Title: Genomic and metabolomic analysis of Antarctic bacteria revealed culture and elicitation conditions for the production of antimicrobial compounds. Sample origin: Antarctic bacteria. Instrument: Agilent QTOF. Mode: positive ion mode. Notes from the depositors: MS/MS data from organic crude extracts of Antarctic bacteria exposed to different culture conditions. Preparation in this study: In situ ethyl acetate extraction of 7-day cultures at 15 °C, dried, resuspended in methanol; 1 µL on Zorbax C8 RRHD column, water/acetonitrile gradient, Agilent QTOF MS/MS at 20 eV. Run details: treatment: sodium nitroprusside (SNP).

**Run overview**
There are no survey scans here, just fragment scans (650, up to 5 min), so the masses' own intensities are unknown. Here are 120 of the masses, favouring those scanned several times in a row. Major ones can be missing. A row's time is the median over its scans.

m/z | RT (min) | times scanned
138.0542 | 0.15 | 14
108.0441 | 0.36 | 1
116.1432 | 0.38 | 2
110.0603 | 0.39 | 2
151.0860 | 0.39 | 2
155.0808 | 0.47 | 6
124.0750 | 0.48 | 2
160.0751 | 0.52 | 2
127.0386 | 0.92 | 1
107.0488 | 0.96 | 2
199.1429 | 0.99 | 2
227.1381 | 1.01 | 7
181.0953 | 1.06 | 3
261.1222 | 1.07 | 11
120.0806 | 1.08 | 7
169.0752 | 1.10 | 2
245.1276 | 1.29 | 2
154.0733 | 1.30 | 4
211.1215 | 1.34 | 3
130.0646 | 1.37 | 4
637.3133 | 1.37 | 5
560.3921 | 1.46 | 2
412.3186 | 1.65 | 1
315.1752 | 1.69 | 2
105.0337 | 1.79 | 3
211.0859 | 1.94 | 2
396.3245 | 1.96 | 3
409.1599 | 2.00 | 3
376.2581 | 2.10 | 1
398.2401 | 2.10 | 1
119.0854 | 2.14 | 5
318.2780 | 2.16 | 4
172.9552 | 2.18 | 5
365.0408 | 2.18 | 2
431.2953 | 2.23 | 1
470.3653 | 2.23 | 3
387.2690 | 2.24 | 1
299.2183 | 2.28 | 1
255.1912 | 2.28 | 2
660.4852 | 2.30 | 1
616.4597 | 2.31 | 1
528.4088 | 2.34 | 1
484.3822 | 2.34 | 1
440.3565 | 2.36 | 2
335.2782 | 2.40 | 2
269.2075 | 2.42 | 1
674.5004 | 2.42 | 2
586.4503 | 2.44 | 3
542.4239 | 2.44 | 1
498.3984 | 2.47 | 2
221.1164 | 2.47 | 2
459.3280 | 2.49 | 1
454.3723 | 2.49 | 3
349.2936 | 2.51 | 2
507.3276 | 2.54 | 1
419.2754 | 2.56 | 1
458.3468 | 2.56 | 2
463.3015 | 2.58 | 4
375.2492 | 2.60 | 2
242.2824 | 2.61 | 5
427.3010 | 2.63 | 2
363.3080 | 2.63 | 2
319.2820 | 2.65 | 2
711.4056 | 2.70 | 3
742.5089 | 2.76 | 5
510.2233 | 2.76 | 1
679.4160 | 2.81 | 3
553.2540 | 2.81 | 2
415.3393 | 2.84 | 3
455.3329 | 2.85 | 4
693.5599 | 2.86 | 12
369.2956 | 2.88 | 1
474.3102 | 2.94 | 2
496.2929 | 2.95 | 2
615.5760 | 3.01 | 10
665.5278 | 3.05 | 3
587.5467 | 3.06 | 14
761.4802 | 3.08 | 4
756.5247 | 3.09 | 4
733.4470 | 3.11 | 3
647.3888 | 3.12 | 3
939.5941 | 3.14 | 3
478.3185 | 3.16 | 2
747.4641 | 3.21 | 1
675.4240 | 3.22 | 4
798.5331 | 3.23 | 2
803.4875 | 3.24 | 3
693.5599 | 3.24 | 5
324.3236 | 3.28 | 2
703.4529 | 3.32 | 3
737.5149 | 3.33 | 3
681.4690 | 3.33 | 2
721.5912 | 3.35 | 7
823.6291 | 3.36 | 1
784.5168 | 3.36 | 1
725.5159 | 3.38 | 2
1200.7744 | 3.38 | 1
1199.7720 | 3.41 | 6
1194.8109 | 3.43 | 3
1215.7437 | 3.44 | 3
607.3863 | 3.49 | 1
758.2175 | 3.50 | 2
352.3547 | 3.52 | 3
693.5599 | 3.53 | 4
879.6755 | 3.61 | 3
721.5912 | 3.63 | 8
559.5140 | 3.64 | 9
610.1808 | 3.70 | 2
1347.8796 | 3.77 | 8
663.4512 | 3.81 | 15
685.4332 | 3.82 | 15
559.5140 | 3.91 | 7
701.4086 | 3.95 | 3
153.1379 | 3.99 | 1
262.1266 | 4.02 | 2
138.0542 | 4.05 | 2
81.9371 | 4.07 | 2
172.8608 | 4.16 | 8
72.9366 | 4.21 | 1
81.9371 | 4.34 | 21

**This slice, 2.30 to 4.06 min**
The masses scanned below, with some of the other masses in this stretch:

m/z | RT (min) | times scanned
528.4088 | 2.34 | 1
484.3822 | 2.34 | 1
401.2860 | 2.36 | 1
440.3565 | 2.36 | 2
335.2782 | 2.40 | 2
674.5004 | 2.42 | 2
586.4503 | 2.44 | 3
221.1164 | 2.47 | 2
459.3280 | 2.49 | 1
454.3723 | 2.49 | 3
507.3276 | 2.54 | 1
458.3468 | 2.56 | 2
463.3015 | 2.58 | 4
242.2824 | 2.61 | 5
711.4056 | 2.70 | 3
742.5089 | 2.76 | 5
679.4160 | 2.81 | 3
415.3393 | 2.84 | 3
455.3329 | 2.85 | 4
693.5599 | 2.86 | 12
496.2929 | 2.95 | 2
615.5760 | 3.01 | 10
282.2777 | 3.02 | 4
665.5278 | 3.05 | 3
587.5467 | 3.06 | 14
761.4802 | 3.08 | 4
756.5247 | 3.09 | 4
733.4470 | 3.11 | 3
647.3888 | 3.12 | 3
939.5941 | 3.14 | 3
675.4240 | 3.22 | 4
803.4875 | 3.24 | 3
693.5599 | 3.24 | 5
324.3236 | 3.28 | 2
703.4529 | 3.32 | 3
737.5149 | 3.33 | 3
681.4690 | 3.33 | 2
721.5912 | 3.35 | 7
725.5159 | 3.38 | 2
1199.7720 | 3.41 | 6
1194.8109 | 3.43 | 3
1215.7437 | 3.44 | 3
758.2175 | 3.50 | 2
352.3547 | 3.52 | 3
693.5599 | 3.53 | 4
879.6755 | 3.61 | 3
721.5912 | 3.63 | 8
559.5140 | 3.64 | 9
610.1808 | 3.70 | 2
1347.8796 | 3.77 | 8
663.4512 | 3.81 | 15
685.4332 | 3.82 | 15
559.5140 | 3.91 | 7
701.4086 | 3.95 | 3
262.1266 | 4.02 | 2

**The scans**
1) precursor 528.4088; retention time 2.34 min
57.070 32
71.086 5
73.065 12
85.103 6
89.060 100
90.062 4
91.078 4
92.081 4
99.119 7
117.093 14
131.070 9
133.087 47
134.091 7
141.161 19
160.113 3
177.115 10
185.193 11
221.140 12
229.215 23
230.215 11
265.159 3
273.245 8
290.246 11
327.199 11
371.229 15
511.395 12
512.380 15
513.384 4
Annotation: Tentatively CCCCCCCCCCOCCOCCOCCOCCOCCOCCOCCOCCO or a related isomer (C26H54O9, [M+NH4]+). Estimated probability 0.67. Likely class: Organooxygen compounds.
Peak formulas, by exact mass: 512.380: C25H54NO9+ loss of CH4; 371.229: C16H35O9+ loss of C10H23N; 327.199: C14H31O8+; 290.246: C19H32NO+; 229.215: C14H29O2+; 133.087: C6H13O3+; 131.070: C6H11O3+; 89.060: C4H9O2+; 73.065: C4H9O+; 71.086: C5H11+; 57.070: C4H9+

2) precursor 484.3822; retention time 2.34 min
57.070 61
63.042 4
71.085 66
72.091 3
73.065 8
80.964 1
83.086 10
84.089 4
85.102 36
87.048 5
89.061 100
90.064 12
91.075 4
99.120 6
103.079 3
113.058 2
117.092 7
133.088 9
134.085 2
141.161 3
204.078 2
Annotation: Tentatively CCCCCCCCCCOCCOCCOCCOCCOCCOCCOCCO or a related isomer (C24H50O8, [M+NH4]+). Estimated probability 0.64. Likely class: Organooxygen compounds.
Peak formulas, by exact mass: 117.092: C6H13O2+; 91.075: C4H11O2+; 89.061: C4H9O2+; 85.102: C6H13+; 83.086: C6H11+; 73.065: C4H9O+; 71.085: C5H11+; 57.070: C4H9+

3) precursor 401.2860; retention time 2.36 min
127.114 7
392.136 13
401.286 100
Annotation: Tentative composition C20H42NaO6+. Another ion of the same compound would help confirm this.

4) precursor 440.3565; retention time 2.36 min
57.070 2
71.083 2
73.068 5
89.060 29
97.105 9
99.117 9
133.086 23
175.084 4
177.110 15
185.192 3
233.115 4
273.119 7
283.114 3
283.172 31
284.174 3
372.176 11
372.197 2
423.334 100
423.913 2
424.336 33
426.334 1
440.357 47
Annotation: Tentatively CCCCCCCCCCOCCOCCOCCOCCOCCOCCO or a related isomer (C22H46O7, [M+NH4]+). Estimated probability 0.59. Likely class: Organooxygen compounds.
Peak formulas, by exact mass: 440.357: C22H50NO7+ precursor; 423.334: C22H47O7+ loss of NH3; 283.172: C12H27O7+ loss of C10H23N; 133.086: C6H13O3+; 99.117: C7H15+; 89.060: C4H9O2+

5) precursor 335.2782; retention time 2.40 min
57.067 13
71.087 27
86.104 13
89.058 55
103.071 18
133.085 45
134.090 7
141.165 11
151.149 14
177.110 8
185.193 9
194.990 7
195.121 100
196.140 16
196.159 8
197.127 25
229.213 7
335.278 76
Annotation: Likely formula C18H38O5 ([M+H]+, ion C18H39O5+). This scan alone may not settle the call. Estimated probability 0.85.
Peak formulas, by exact mass: 335.278: C18H39O5+ precursor; 229.213: C14H29O2+ loss of C4H10O3; 195.121: C8H19O5+ loss of C10H20; 151.149: C11H19+; 71.087: C5H11+
Possible structures for C18H38O5 [M+H]+ (probability): 2-[2-[2-(2-decoxyethoxy)ethoxy]ethoxy]ethanol, CCCCCCCCCCOCCOCCOCCOCCO: 0.31; 2-[2-[2-[2-(7-methylnonoxy)ethoxy]ethoxy]ethoxy]ethanol, CCC(C)CCCCCCOCCOCCOCCOCCO: 0.04; 2-[2-[2-[2-(5-ethyloctoxy)ethoxy]ethoxy]ethoxy]ethanol, CCCC(CC)CCCCOCCOCCOCCOCCO: 0.04; 2-[2-[2-[2-(8-methylnonoxy)ethoxy]ethoxy]ethoxy]ethanol, CC(C)CCCCCCCOCCOCCOCCOCCO: 0.03; 2-[2-[2-[2-(2-methylnonoxy)ethoxy]ethoxy]ethoxy]ethanol, CCCCCCCC(C)COCCOCCOCCOCCO: 0.03; other: 0.55

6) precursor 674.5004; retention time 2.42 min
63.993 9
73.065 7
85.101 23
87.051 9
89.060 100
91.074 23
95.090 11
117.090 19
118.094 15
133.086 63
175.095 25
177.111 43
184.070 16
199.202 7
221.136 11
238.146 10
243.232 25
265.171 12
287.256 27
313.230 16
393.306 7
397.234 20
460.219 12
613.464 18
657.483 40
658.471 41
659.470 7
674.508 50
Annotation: Tentative composition C33H72NO12+. Estimated probability 0.58.
Peak formulas, by exact mass: 674.508: C33H72NO12+ precursor; 658.471: C32H68NO12+ loss of CH4; 657.483: C33H69O12+ loss of NH3; 287.256: C17H35O3+; 243.232: C15H31O2+; 221.136: C10H21O5+; 177.111: C8H17O4+; 175.095: C8H15O4+; 133.086: C6H13O3+; 117.090: C6H13O2+; 91.074: C4H11O2+; 89.060: C4H9O2+; 85.101: C6H13+; 73.065: C4H9O+

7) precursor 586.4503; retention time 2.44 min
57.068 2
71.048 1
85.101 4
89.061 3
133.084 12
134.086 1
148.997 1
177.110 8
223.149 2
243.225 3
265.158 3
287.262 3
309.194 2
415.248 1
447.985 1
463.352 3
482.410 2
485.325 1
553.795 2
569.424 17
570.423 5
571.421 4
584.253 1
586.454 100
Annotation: Composition C29H64NO10+; not identified further. Estimated probability 0.98. Likely class: Organooxygen compounds.
Peak formulas, by exact mass: 586.454: C29H64NO10+ precursor; 570.423: C28H60NO10+ loss of CH4; 569.424: C29H61O10+ loss of NH3; 265.158: C19H21O+; 223.149: C17H19+; 177.110: C8H17O4+; 133.084: C6H13O3+; 89.061: C4H9O2+; 85.101: C6H13+; 71.048: C4H7O+; 57.068: C4H9+

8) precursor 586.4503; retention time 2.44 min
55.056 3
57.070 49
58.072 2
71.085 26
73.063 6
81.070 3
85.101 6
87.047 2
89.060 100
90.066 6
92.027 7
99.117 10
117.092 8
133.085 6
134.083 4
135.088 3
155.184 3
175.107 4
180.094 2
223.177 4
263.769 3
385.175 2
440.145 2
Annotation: Likely formula C29H60O10 ([M+NH4]+, ion C29H64NO10+). Estimated probability 0.94. Likely class: Organooxygen compounds.
Peak formulas, by exact mass: 133.085: C6H13O3+; 117.092: C6H13O2+; 99.117: C7H15+; 89.060: C4H9O2+; 85.101: C6H13+; 71.085: C5H11+; 57.070: C4H9+
Possible structures for C29H60O10 [M+NH4]+ (probability): CCCCCCCCCCCOCCOCCOCCOCCOCCOCCOCCOCCOCCO: 0.52; other: 0.48

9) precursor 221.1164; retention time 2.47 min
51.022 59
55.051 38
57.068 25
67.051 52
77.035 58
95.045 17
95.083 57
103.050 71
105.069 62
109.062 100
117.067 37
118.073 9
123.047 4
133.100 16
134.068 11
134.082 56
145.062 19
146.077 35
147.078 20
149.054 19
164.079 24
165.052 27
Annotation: Composition C13H17O3+; not identified further. This scan alone may not settle the call. Much of the strong signal is not assigned to this ion.

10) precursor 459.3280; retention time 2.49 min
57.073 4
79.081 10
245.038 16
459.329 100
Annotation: Composition C23H48NaO7+; not identified further. Another ion of the same compound would help confirm this.

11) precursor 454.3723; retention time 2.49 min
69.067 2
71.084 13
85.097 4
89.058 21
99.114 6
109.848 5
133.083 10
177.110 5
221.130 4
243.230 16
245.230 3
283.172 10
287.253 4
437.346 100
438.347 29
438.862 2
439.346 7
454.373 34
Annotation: Likely formula C23H48O7 ([M+NH4]+, ion C23H52NO7+). Estimated probability 0.97. Likely class: Organooxygen compounds.
Peak formulas, by exact mass: 454.373: C23H52NO7+ precursor; 437.346: C23H49O7+ loss of NH3; 283.172: C12H27O7+ loss of C11H25N; 243.230: C15H31O2+; 177.110: C8H17O4+; 89.058: C4H9O2+
Possible structures for C23H48O7 [M+NH4]+ (probability): CCCCCCCCCCCOCCOCCOCCOCCOCCOCCO: 0.50; other: 0.50

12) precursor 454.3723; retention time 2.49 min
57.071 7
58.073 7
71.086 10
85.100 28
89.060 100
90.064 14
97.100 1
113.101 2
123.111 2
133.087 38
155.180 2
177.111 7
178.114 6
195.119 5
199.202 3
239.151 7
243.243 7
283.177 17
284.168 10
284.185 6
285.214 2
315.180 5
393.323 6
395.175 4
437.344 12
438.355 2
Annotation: Tentatively CCCCCCCCCCCOCCOCCOCCOCCOCCOCCO or a related isomer (C23H48O7, [M+NH4]+). Estimated probability 0.64. Likely class: Organooxygen compounds.
Peak formulas, by exact mass: 437.344: C23H49O7+ loss of NH3; 393.323: C21H45O6+ loss of C2H7NO; 284.168: C11H26NO7+ loss of C12H26; 283.177: C12H27O7+ loss of C11H25N; 177.111: C8H17O4+; 133.087: C6H13O3+; 89.060: C4H9O2+; 85.100: C6H13+; 71.086: C5H11+; 57.071: C4H9+

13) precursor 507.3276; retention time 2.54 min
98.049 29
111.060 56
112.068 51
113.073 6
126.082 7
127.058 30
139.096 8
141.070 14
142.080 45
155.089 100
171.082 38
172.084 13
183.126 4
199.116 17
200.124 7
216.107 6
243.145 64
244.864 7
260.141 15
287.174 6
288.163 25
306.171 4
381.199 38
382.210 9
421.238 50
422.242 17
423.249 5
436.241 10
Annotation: Tentative composition C27H48NaO7+. Another ion of the same compound would help confirm this.

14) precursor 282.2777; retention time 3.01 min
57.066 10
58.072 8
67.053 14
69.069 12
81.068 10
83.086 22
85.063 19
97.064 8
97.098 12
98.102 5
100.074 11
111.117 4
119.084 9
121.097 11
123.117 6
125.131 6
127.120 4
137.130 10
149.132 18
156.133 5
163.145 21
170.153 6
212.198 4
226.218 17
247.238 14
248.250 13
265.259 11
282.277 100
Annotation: Composition C18H36NO+; not identified further. Estimated probability 0.94.
Peak formulas, by exact mass: 282.277: C18H36NO+ precursor; 226.218: C14H28NO+ loss of C4H8; 212.198: C13H26NO+ loss of C5H10; 170.153: C10H20NO+ loss of C8H16; 149.132: C11H17+; 125.131: C9H17+ loss of C9H19NO; 123.117: C9H15+ loss of C9H21NO; 119.084: C9H11+; 111.117: C8H15+ loss of C10H21NO; 100.074: C5H10NO+ loss of C13H26; 97.064: C6H9O+ loss of C12H27N; 85.063: C5H9O+ loss of C13H27N; 83.086: C6H11+ loss of C12H25NO; 69.069: C5H9+; 67.053: C5H7+

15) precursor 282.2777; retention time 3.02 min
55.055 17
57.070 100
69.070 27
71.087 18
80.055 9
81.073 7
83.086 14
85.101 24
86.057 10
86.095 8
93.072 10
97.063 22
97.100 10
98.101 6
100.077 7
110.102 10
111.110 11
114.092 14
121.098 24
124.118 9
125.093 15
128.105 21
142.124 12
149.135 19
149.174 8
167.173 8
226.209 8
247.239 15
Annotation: Composition C18H36NO+; not identified further. Estimated probability 0.97.
Peak formulas, by exact mass: 247.239: C18H31+ loss of H2O + NH3; 142.124: C8H16NO+ loss of C10H20; 128.105: C7H14NO+ loss of C11H22; 114.092: C6H12NO+ loss of C12H24; 100.077: C5H10NO+ loss of C13H26; 97.100: C7H13+ loss of C11H23NO; 97.063: C6H9O+ loss of C12H27N; 86.095: C5H12N+ loss of C13H24O; 85.101: C6H13+ loss of C12H23NO; 83.086: C6H11+ loss of C12H25NO; 69.070: C5H9+; 57.070: C4H9+; 55.055: C4H7+

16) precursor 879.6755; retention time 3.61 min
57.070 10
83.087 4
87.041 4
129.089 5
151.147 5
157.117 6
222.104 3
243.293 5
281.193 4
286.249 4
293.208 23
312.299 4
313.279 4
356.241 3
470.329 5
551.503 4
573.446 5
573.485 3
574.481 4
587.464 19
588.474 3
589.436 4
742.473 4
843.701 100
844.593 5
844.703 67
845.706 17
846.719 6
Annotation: Losses from the precursor: HCl to 843.701. Low-mass fragments fit 57.070 C4H9+.

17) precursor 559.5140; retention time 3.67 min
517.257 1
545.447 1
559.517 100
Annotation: Tentative composition C34H68N2NaO2+. Another ion of the same compound would help confirm this.

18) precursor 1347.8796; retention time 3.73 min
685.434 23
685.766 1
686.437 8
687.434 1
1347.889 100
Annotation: Composition C84H126NaO8P2+; not identified further. Another ion of the same compound would help confirm this.

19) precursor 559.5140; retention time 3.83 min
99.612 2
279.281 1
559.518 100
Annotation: Composition C34H68N2NaO2+; not identified further. Another ion of the same compound would help confirm this.

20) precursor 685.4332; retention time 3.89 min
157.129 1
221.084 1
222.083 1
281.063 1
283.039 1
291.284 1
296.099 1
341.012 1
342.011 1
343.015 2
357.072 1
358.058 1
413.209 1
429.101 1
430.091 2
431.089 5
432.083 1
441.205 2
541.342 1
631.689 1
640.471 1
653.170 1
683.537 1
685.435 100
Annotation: Tentative composition C42H63NaO4P+. Another ion of the same compound would help confirm this.

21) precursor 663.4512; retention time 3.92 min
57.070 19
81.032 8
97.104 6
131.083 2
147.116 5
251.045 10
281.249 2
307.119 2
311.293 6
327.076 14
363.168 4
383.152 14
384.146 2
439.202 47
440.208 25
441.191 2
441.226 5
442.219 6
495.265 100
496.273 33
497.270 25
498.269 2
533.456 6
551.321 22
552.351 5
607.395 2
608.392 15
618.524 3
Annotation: Likely Tris(2,4-di-tert-butylphenyl)phosphate, CC(C)(C)c1ccc(OP(=O)(Oc2ccc(C(C)(C)C)cc2C(C)(C)C)Oc2ccc(C(C)(C)C)cc2C(C)(C)C)c(C(C)(C)C)c1 (C42H63O4P, [M+H]+). Estimated probability 0.78. Likely class: Organic phosphoric acids and derivatives.
Peak formulas, by exact mass: 495.265: C30H40O4P+ loss of C12H24; 439.202: C26H32O4P+; 327.076: C18H16O4P+; 251.045: C12H12O4P+; 147.116: C11H15+; 57.070: C4H9+ (piece *C(C)(C)C)
Possible structures for C42H63O4P [M+H]+ (probability): Tris(2,4-di-tert-butylphenyl)phosphate, CC(C)(C)c1ccc(OP(=O)(Oc2ccc(C(C)(C)C)cc2C(C)(C)C)Oc2ccc(C(C)(C)C)cc2C(C)(C)C)c(C(C)(C)C)c1: 0.78; other: 0.22

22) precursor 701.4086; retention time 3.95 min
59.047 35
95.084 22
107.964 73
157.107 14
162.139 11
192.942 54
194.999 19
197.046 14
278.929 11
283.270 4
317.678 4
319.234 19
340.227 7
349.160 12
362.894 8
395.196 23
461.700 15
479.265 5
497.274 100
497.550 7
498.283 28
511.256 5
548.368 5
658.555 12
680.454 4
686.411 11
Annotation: Tentative composition C42H63KO4P+. Another ion of the same compound would help confirm this.

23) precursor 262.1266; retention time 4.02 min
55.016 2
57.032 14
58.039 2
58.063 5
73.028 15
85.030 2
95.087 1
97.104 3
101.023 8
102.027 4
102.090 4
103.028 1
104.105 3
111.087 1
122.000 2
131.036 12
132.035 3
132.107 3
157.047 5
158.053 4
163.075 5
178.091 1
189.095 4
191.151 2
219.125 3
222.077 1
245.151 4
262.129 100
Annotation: Tentative composition C11H20NO6+. This scan alone may not settle the call. Estimated probability 0.85.
Peak formulas, by exact mass: 262.129: C11H20NO6+ precursor; 163.075: C10H11O2+; 104.105: C5H14NO+ loss of C6H6O5; 102.090: C5H12NO+ loss of C6H8O5; 101.023: C4H5O3+ loss of C7H15NO3; 95.087: C7H11+ loss of C4H9NO6; 73.028: C3H5O2+ loss of C8H15NO4; 57.032: C3H5O+

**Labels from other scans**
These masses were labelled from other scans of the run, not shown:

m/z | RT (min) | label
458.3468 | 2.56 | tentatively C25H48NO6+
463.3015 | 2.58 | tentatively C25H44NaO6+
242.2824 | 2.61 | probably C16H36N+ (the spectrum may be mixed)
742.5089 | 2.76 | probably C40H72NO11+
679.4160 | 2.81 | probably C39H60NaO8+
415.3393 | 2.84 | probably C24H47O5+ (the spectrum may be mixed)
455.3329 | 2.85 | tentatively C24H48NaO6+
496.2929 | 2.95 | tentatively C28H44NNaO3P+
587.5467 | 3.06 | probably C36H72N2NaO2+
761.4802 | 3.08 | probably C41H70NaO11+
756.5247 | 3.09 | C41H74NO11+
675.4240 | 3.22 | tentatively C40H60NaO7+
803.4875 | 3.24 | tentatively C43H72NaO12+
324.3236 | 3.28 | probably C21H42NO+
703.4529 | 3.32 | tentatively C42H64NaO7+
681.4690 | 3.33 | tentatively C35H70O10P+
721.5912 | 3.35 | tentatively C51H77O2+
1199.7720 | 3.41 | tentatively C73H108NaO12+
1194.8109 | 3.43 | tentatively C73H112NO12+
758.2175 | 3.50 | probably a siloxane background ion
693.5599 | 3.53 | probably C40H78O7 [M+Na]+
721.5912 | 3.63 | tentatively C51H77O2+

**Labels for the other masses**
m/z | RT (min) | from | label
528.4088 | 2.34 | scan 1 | tentatively CCCCCCCCCCOCCOCCOCCOCCOCCOCCOCCOCCO or an isomer, C26H54O9 [M+NH4]+, usually a lab contaminant
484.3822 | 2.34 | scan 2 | tentatively CCCCCCCCCCOCCOCCOCCOCCOCCOCCOCCO or an isomer, C24H50O8 [M+NH4]+, usually a lab contaminant
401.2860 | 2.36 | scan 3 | tentatively C20H42NaO6+
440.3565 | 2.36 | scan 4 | tentatively CCCCCCCCCCOCCOCCOCCOCCOCCOCCO or an isomer, C22H46O7 [M+NH4]+, usually a lab contaminant
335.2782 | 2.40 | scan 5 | probably C18H38O5 [M+H]+
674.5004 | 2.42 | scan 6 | tentatively C33H72NO12+
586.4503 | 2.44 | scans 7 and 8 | probably C29H60O10 [M+NH4]+
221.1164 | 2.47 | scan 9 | probably C13H17O3+ (the spectrum may be mixed)
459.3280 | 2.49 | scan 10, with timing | probably [M+Na]+ of the molecule that gives 454.3723 (tentatively CCCCCCCCCCCOCCOCCOCCOCCOCCOCCO or an isomer), usually a lab contaminant
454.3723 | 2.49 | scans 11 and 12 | tentatively CCCCCCCCCCCOCCOCCOCCOCCOCCOCCO or an isomer, C23H48O7 [M+NH4]+, usually a lab contaminant
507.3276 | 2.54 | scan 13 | tentatively C27H48NaO7+
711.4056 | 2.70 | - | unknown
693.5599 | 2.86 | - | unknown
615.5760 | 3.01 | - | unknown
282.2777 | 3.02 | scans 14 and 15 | C18H36NO+
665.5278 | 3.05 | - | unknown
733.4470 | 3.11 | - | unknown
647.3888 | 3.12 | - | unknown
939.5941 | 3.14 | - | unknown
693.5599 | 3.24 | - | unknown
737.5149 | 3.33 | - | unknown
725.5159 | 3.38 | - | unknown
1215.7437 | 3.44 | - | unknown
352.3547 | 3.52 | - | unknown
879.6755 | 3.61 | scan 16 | unknown
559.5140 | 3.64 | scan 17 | tentatively C34H68N2NaO2+
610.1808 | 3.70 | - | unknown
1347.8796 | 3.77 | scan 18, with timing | probably [2M+Na]+ of the molecule that gives 663.4512 (likely Tris(2,4-di-tert-butylphenyl)phosphate), usually a lab contaminant
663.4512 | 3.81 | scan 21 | likely Tris(2,4-di-tert-butylphenyl)phosphate, C42H63O4P [M+H]+, usually a lab contaminant
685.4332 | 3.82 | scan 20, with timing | probably [M+Na]+ of the molecule that gives 663.4512 (likely Tris(2,4-di-tert-butylphenyl)phosphate), usually a lab contaminant
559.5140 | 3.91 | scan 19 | probably C34H68N2NaO2+
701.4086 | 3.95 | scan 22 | tentatively C42H63KO4P+
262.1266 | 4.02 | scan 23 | tentatively C11H20NO6+

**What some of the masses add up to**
- At 2.49 min, 2 masses probably come from one molecule, tentatively CCCCCCCCCCCOCCOCCOCCOCCOCCOCCO or an isomer (C23H48O7), usually a lab contaminant: 454.3723 [M+NH4]+ and 459.3280 [M+Na]+.
- At 3.81 min, 3 masses probably come from one molecule, likely Tris(2,4-di-tert-butylphenyl)phosphate (C42H63O4P), usually a lab contaminant: 663.4512 [M+H]+, 685.4332 [M+Na]+ and 1347.8796 [2M+Na]+.